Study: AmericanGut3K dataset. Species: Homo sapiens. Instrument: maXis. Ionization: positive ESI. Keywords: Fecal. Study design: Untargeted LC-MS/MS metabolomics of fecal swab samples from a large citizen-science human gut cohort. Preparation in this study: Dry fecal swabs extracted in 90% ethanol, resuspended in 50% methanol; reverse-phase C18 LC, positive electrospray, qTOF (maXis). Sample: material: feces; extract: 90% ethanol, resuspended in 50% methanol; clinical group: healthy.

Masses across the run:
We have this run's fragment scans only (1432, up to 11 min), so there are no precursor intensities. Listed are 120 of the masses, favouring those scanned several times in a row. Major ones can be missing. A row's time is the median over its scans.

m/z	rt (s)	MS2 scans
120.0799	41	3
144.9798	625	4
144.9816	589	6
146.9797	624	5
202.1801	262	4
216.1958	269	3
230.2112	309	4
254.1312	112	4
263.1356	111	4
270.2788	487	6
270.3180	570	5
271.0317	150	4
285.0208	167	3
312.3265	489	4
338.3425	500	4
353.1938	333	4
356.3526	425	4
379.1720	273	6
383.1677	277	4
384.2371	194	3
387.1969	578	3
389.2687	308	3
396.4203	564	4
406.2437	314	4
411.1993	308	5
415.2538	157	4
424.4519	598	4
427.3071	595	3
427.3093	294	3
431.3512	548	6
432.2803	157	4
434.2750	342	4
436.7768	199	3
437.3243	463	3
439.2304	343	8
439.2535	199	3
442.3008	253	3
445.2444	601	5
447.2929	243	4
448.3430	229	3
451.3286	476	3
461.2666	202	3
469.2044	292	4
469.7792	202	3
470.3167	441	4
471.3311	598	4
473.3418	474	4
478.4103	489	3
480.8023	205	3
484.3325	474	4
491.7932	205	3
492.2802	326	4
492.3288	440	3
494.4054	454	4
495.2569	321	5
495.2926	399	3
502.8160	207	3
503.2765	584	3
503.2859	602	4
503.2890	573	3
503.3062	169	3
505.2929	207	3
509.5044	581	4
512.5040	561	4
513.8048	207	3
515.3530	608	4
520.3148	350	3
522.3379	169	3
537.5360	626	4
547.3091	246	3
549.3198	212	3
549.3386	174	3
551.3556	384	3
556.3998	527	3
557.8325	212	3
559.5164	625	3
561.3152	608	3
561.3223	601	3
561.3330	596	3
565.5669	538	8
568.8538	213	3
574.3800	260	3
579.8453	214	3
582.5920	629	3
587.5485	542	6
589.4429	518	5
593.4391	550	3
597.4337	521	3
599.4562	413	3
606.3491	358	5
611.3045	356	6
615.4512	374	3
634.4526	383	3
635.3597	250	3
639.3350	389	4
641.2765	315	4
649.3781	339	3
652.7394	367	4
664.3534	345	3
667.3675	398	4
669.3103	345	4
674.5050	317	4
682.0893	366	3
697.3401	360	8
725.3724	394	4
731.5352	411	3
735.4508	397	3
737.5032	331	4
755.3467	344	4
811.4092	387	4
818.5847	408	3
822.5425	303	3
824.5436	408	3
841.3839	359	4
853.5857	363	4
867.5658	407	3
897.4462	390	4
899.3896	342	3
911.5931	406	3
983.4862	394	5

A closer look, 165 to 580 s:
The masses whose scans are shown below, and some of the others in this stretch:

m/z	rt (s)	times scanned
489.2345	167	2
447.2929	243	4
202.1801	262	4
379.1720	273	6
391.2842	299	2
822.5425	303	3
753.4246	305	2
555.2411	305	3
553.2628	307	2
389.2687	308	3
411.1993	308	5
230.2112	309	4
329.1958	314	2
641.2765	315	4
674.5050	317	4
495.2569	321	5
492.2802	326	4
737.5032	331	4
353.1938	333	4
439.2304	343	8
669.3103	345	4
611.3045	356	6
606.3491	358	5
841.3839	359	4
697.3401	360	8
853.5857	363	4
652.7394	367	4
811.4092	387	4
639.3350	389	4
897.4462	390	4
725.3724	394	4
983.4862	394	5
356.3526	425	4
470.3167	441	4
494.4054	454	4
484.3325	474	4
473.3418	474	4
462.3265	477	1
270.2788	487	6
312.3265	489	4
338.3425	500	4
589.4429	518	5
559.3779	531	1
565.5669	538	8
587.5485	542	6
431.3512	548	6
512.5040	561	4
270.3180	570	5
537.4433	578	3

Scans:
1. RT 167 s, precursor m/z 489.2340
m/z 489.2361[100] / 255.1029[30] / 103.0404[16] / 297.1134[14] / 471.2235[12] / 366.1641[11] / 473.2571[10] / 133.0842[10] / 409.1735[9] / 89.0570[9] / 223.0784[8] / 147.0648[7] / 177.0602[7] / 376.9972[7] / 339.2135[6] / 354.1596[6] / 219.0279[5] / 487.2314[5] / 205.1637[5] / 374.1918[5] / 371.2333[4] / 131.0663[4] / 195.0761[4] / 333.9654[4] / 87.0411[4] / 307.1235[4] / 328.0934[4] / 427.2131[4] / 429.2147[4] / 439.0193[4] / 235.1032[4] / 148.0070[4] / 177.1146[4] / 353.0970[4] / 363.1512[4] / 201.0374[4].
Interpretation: Ranked ion formulas (unconfirmed): C24H33N4O7+, score 0.14. Precursor loses H2O to 471.2235.

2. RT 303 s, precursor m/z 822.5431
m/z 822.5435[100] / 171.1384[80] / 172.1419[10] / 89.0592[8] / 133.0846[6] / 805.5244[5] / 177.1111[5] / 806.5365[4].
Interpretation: Fragments: 177.1111 C8H17O4+, 171.1384 C10H19O2+, 133.0846 C6H13O3+, 89.0592 C4H9O2+. Likely CCCCCCCC(=O)OCCOCCOCCOCCOCCOCCOCCOCCOCCOCCOCCOCCOCCOCCOCCO (C38H76O17, [M+NH4]+). Likely class: Fatty Acyls.
Candidates for C38H76O17 [M+NH4]+, with the chance of each: CCCCCCCC(=O)OCCOCCOCCOCCOCCOCCOCCOCCOCCOCCOCCOCCOCCOCCOCCO (0.71); CCCCC(CC)C(=O)OCCOCCOCCOCCOCCOCCOCCOCCOCCOCCOCCOCCOCCOCCOCCO (0.04); something else (0.25)

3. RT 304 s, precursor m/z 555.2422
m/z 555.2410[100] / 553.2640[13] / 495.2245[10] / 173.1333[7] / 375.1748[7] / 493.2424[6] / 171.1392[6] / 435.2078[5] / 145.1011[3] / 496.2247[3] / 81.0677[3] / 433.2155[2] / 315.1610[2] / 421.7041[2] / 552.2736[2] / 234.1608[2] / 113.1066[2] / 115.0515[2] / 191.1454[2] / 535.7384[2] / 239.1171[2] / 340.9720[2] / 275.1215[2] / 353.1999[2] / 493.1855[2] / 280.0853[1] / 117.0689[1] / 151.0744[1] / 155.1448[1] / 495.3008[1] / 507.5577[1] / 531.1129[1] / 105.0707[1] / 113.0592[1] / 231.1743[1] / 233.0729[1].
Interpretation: Best ion formula, uncertain: C25H40NaO12+. A better scan would help confirm this.

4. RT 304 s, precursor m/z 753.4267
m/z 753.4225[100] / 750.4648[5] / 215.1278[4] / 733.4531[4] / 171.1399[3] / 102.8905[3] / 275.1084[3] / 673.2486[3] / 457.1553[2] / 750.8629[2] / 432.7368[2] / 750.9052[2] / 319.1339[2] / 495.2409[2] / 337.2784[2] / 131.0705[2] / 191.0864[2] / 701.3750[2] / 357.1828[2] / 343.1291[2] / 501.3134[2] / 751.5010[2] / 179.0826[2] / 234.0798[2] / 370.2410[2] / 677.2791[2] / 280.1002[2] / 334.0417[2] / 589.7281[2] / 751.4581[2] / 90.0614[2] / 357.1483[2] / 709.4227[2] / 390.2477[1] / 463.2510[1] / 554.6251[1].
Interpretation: Best ion formula, uncertain: C34H66NaO16+. This ion alone may not settle the call.

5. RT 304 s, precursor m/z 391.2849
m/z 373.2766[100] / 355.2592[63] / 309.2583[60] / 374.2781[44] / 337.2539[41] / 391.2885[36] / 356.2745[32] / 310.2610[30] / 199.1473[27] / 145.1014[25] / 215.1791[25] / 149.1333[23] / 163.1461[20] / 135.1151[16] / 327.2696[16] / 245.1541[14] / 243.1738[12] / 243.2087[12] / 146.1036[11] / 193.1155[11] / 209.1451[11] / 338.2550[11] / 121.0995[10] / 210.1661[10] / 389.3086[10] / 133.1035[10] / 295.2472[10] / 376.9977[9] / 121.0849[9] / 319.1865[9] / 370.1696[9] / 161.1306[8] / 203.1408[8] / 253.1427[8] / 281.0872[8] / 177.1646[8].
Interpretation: Ion formula C24H39O4+; adduct and structure open. A better scan would help confirm this.

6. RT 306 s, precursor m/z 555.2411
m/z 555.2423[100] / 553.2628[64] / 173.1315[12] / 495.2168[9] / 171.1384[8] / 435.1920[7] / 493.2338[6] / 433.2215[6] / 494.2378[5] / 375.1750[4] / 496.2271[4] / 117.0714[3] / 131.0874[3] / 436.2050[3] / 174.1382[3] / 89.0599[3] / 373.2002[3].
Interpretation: Best ion formula, uncertain: C25H40NaO12+. This ion alone may not settle the call.

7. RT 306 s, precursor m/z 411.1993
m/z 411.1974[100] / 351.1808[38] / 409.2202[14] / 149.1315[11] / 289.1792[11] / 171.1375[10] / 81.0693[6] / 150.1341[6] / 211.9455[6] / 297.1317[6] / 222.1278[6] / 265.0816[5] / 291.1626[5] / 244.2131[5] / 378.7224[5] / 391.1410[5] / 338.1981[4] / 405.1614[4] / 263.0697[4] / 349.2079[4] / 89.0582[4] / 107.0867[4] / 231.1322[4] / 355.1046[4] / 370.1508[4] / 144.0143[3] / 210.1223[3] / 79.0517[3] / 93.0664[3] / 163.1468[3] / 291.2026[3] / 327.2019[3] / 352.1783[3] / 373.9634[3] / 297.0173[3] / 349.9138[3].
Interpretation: Fragments: 351.1808 C19H27O6+, 289.1792 C18H25O3+, 171.1375 C10H19O2+, 149.1315 C11H17+. Best ion formula, uncertain: C19H32NaO8+.

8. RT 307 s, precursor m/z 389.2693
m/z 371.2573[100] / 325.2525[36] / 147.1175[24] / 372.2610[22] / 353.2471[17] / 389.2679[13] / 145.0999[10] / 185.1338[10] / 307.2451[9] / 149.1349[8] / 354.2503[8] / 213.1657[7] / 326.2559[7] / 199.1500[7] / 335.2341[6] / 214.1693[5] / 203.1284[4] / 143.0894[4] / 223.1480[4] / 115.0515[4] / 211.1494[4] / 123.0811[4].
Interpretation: Tentatively 3,12-Diketocholanic acid, CC(CCC(=O)O)C1CCC2C3CCC4CC(=O)CCC4(C)C3CC(=O)C12C (C24H36O4, [M+H]+). Likely class: Steroids and steroid derivatives. A better scan would help confirm this.
Candidates for C24H36O4 [M+H]+, with the chance of each: 3,12-Diketocholanic acid, CC(CCC(=O)O)C1CCC2C3CCC4CC(=O)CCC4(C)C3CC(=O)C12C (0.52); 3,11-Dioxo-5beta-cholan-24-oic Acid, CC(CCC(=O)O)C1CCC2C3CCC4CC(=O)CCC4(C)C3C(=O)CC12C (0.03); 7,12-Dioxo-5beta-cholan-24-oic acid, CC(CCC(=O)O)C1CCC2C3C(=O)CC4CCCCC4(C)C3CC(=O)C12C (0.03); something else (0.42)

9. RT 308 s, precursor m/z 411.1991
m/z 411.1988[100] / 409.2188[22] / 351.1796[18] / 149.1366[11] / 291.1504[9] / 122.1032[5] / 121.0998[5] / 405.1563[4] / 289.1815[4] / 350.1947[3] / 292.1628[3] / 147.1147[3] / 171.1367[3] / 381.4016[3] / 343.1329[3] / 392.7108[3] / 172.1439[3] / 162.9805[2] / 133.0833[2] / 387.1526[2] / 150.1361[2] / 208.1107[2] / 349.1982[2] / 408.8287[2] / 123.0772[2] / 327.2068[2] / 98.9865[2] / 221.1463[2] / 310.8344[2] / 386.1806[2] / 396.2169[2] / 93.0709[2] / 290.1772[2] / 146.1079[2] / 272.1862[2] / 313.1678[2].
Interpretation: Peaks explained: 351.1796 C19H27O6+, 349.1982 C18H30NaO5+, 171.1367 C10H19O2+. Best ion formula, uncertain: C19H32NaO8+.

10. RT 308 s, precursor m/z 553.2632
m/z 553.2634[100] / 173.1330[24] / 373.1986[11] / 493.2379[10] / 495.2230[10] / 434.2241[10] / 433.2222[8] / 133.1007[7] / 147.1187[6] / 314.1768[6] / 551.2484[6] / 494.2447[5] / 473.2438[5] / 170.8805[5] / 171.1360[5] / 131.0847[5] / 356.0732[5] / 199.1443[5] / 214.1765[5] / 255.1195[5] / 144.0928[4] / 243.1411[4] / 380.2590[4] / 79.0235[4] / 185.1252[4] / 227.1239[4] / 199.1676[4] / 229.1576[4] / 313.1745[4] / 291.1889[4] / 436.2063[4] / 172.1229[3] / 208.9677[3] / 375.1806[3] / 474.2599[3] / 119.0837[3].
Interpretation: Ion formula C26H42NaO11+; adduct and structure open. A better scan would help confirm this.

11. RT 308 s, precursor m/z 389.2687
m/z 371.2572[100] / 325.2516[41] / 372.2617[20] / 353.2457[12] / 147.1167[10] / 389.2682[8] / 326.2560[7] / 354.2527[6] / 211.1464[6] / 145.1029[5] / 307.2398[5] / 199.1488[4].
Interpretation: Fragment formulas: 371.2572 C24H35O3+, 325.2516 C23H33O+. [M+H]+ of C24H36O4; a weak lead is 3,12-Diketocholanic acid, CC(CCC(=O)O)C1CCC2C3CCC4CC(=O)CCC4(C)C3CC(=O)C12C or something close to it. Likely class: Steroids and steroid derivatives.
Candidates for C24H36O4 [M+H]+, with the chance of each: 3,12-Diketocholanic acid, CC(CCC(=O)O)C1CCC2C3CCC4CC(=O)CCC4(C)C3CC(=O)C12C (0.32); 7,12-Dioxo-5beta-cholan-24-oic acid, CC(CCC(=O)O)C1CCC2C3C(=O)CC4CCCCC4(C)C3CC(=O)C12C (0.05); something else (0.63)

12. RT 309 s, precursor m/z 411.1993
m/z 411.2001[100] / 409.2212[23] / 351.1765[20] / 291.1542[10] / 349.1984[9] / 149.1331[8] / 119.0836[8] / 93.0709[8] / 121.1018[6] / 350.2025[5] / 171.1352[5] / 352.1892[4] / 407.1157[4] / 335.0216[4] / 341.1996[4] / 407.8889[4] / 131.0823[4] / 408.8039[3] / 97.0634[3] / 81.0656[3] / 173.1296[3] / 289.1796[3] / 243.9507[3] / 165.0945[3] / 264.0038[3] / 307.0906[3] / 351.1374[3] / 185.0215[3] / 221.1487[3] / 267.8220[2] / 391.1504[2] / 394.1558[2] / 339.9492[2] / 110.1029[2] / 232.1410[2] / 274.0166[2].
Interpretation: Peaks explained: 351.1765 C17H28NaO6+, 349.1984 C18H30NaO5+, 291.1542 C15H24NaO4+, 149.1331 C11H17+. Best ion formula, uncertain: C19H32NaO8+.

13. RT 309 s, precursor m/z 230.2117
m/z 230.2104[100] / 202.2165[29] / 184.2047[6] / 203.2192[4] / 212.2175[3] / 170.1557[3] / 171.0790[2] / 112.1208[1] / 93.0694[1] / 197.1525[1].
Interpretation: Likely formula C13H27NO2 ([M+H]+, ion C13H28NO2+). A better scan would help confirm this.

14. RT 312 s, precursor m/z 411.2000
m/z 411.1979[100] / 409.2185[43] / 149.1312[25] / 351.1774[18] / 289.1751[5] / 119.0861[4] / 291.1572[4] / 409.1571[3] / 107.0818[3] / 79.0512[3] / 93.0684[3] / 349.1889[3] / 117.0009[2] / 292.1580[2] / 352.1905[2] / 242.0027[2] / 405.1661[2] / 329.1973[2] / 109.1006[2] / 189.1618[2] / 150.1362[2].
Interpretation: Fragment formulas: 289.1751 C16H26NaO3+, 149.1312 C11H17+. Likely formula C19H32O8 ([M+Na]+, ion C19H32NaO8+).

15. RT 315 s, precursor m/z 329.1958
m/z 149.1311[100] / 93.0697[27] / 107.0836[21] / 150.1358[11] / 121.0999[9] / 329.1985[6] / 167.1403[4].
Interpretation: Likely formula C17H28O6 ([M+H]+, ion C17H29O6+). A better scan would help confirm this.

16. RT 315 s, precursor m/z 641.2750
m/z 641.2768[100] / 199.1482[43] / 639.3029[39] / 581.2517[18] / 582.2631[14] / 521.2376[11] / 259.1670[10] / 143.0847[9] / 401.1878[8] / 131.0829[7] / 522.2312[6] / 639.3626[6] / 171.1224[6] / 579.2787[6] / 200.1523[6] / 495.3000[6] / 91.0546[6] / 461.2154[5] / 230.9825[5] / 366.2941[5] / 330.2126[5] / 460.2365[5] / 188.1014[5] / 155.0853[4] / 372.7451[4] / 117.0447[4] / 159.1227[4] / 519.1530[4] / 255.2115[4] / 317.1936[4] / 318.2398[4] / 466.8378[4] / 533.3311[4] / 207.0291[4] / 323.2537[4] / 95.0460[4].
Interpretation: Precursor loses C2H4O2 to 581.2517. By mass alone: 159.1227 C6H15N4O+, 155.0853 C12H11+, 143.0847 C11H11+, 117.0447 C7H5N2+, 91.0546 C7H7+.

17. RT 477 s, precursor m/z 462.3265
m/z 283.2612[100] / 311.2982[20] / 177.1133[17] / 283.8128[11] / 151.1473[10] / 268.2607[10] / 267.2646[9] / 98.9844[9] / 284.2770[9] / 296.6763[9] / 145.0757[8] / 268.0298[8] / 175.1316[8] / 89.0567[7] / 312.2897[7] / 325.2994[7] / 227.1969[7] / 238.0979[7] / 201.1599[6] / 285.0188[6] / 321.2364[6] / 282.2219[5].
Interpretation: By mass alone: 151.1473 C11H19+, 145.0757 C9H9N2+.

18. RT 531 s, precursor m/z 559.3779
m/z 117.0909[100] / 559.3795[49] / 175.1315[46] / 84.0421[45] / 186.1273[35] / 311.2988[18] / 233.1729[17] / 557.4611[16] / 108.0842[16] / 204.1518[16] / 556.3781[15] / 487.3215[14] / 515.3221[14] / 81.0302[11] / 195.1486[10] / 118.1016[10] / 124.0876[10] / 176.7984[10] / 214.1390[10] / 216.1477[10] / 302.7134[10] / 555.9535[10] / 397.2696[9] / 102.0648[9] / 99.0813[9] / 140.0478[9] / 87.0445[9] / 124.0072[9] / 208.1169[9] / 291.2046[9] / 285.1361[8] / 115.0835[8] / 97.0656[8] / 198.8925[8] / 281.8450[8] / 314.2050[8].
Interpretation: By mass alone: 97.0656 C6H9O+, 87.0445 C4H7O2+.

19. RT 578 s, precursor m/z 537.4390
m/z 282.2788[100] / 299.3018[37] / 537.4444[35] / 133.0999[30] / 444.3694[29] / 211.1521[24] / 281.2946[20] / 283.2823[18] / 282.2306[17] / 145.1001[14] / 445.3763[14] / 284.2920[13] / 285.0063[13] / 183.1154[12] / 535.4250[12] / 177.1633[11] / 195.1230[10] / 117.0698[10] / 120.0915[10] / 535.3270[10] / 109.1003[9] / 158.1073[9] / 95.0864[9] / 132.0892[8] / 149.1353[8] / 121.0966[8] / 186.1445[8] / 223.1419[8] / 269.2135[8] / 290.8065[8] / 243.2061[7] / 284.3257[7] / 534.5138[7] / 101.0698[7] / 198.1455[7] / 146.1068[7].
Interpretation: By mass alone: 145.1001 C11H13+, 121.0966 C4H13N2O2+, 117.0698 C9H9+, 109.1003 C8H13+, 101.0698 C4H9N2O+.

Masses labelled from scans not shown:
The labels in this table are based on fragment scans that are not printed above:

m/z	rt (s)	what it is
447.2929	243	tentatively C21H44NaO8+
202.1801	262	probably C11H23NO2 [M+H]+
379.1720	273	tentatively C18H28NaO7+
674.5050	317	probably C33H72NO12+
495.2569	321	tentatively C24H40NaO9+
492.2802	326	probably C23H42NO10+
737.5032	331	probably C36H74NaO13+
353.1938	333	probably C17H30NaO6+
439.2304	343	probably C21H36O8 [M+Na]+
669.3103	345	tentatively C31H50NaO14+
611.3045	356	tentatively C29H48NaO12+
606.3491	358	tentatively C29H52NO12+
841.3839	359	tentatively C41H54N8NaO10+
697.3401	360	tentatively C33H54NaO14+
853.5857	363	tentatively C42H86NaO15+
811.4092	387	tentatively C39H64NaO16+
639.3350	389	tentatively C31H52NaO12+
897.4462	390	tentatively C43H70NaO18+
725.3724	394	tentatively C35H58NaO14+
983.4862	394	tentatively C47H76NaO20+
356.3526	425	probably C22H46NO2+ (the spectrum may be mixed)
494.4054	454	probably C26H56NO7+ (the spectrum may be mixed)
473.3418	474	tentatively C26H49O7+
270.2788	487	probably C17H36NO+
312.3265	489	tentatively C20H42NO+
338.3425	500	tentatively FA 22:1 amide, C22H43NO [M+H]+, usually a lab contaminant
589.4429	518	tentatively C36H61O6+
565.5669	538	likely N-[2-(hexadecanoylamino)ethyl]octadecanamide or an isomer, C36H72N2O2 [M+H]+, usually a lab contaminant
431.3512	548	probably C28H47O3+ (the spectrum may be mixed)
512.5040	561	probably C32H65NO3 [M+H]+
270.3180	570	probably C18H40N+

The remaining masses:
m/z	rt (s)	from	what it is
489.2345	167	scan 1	not assigned
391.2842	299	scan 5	probably C24H39O4+
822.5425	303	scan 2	likely CCCCCCCC(=O)OCCOCCOCCOCCOCCOCCOCCOCCOCCOCCOCCOCCOCCOCCOCCO, C38H76O17 [M+NH4]+, usually a lab contaminant
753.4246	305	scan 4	tentatively C34H66NaO16+
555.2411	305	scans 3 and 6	tentatively C25H40NaO12+
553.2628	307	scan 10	probably C26H42NaO11+
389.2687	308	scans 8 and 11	tentatively 3,12-Diketocholanic acid, C24H36O4 [M+H]+
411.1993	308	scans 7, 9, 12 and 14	probably C19H32O8 [M+Na]+
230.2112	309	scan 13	probably C13H27NO2 [M+H]+
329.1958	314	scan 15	probably C17H28O6 [M+H]+
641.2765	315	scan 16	not assigned
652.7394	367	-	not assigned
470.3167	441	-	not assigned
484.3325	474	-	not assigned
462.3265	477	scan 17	not assigned
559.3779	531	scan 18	not assigned
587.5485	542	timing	probably [M+Na]+ of the molecule that gives 565.5669 (likely N-[2-(hexadecanoylamino)ethyl]octadecanamide or an isomer), usually a lab contaminant
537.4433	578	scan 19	not assigned

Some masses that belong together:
- At 538 s, 2 masses probably come from one molecule, likely N-[2-(hexadecanoylamino)ethyl]octadecanamide or an isomer (C36H72N2O2), usually a lab contaminant: 565.5669 [M+H]+ and 587.5485 [M+Na]+.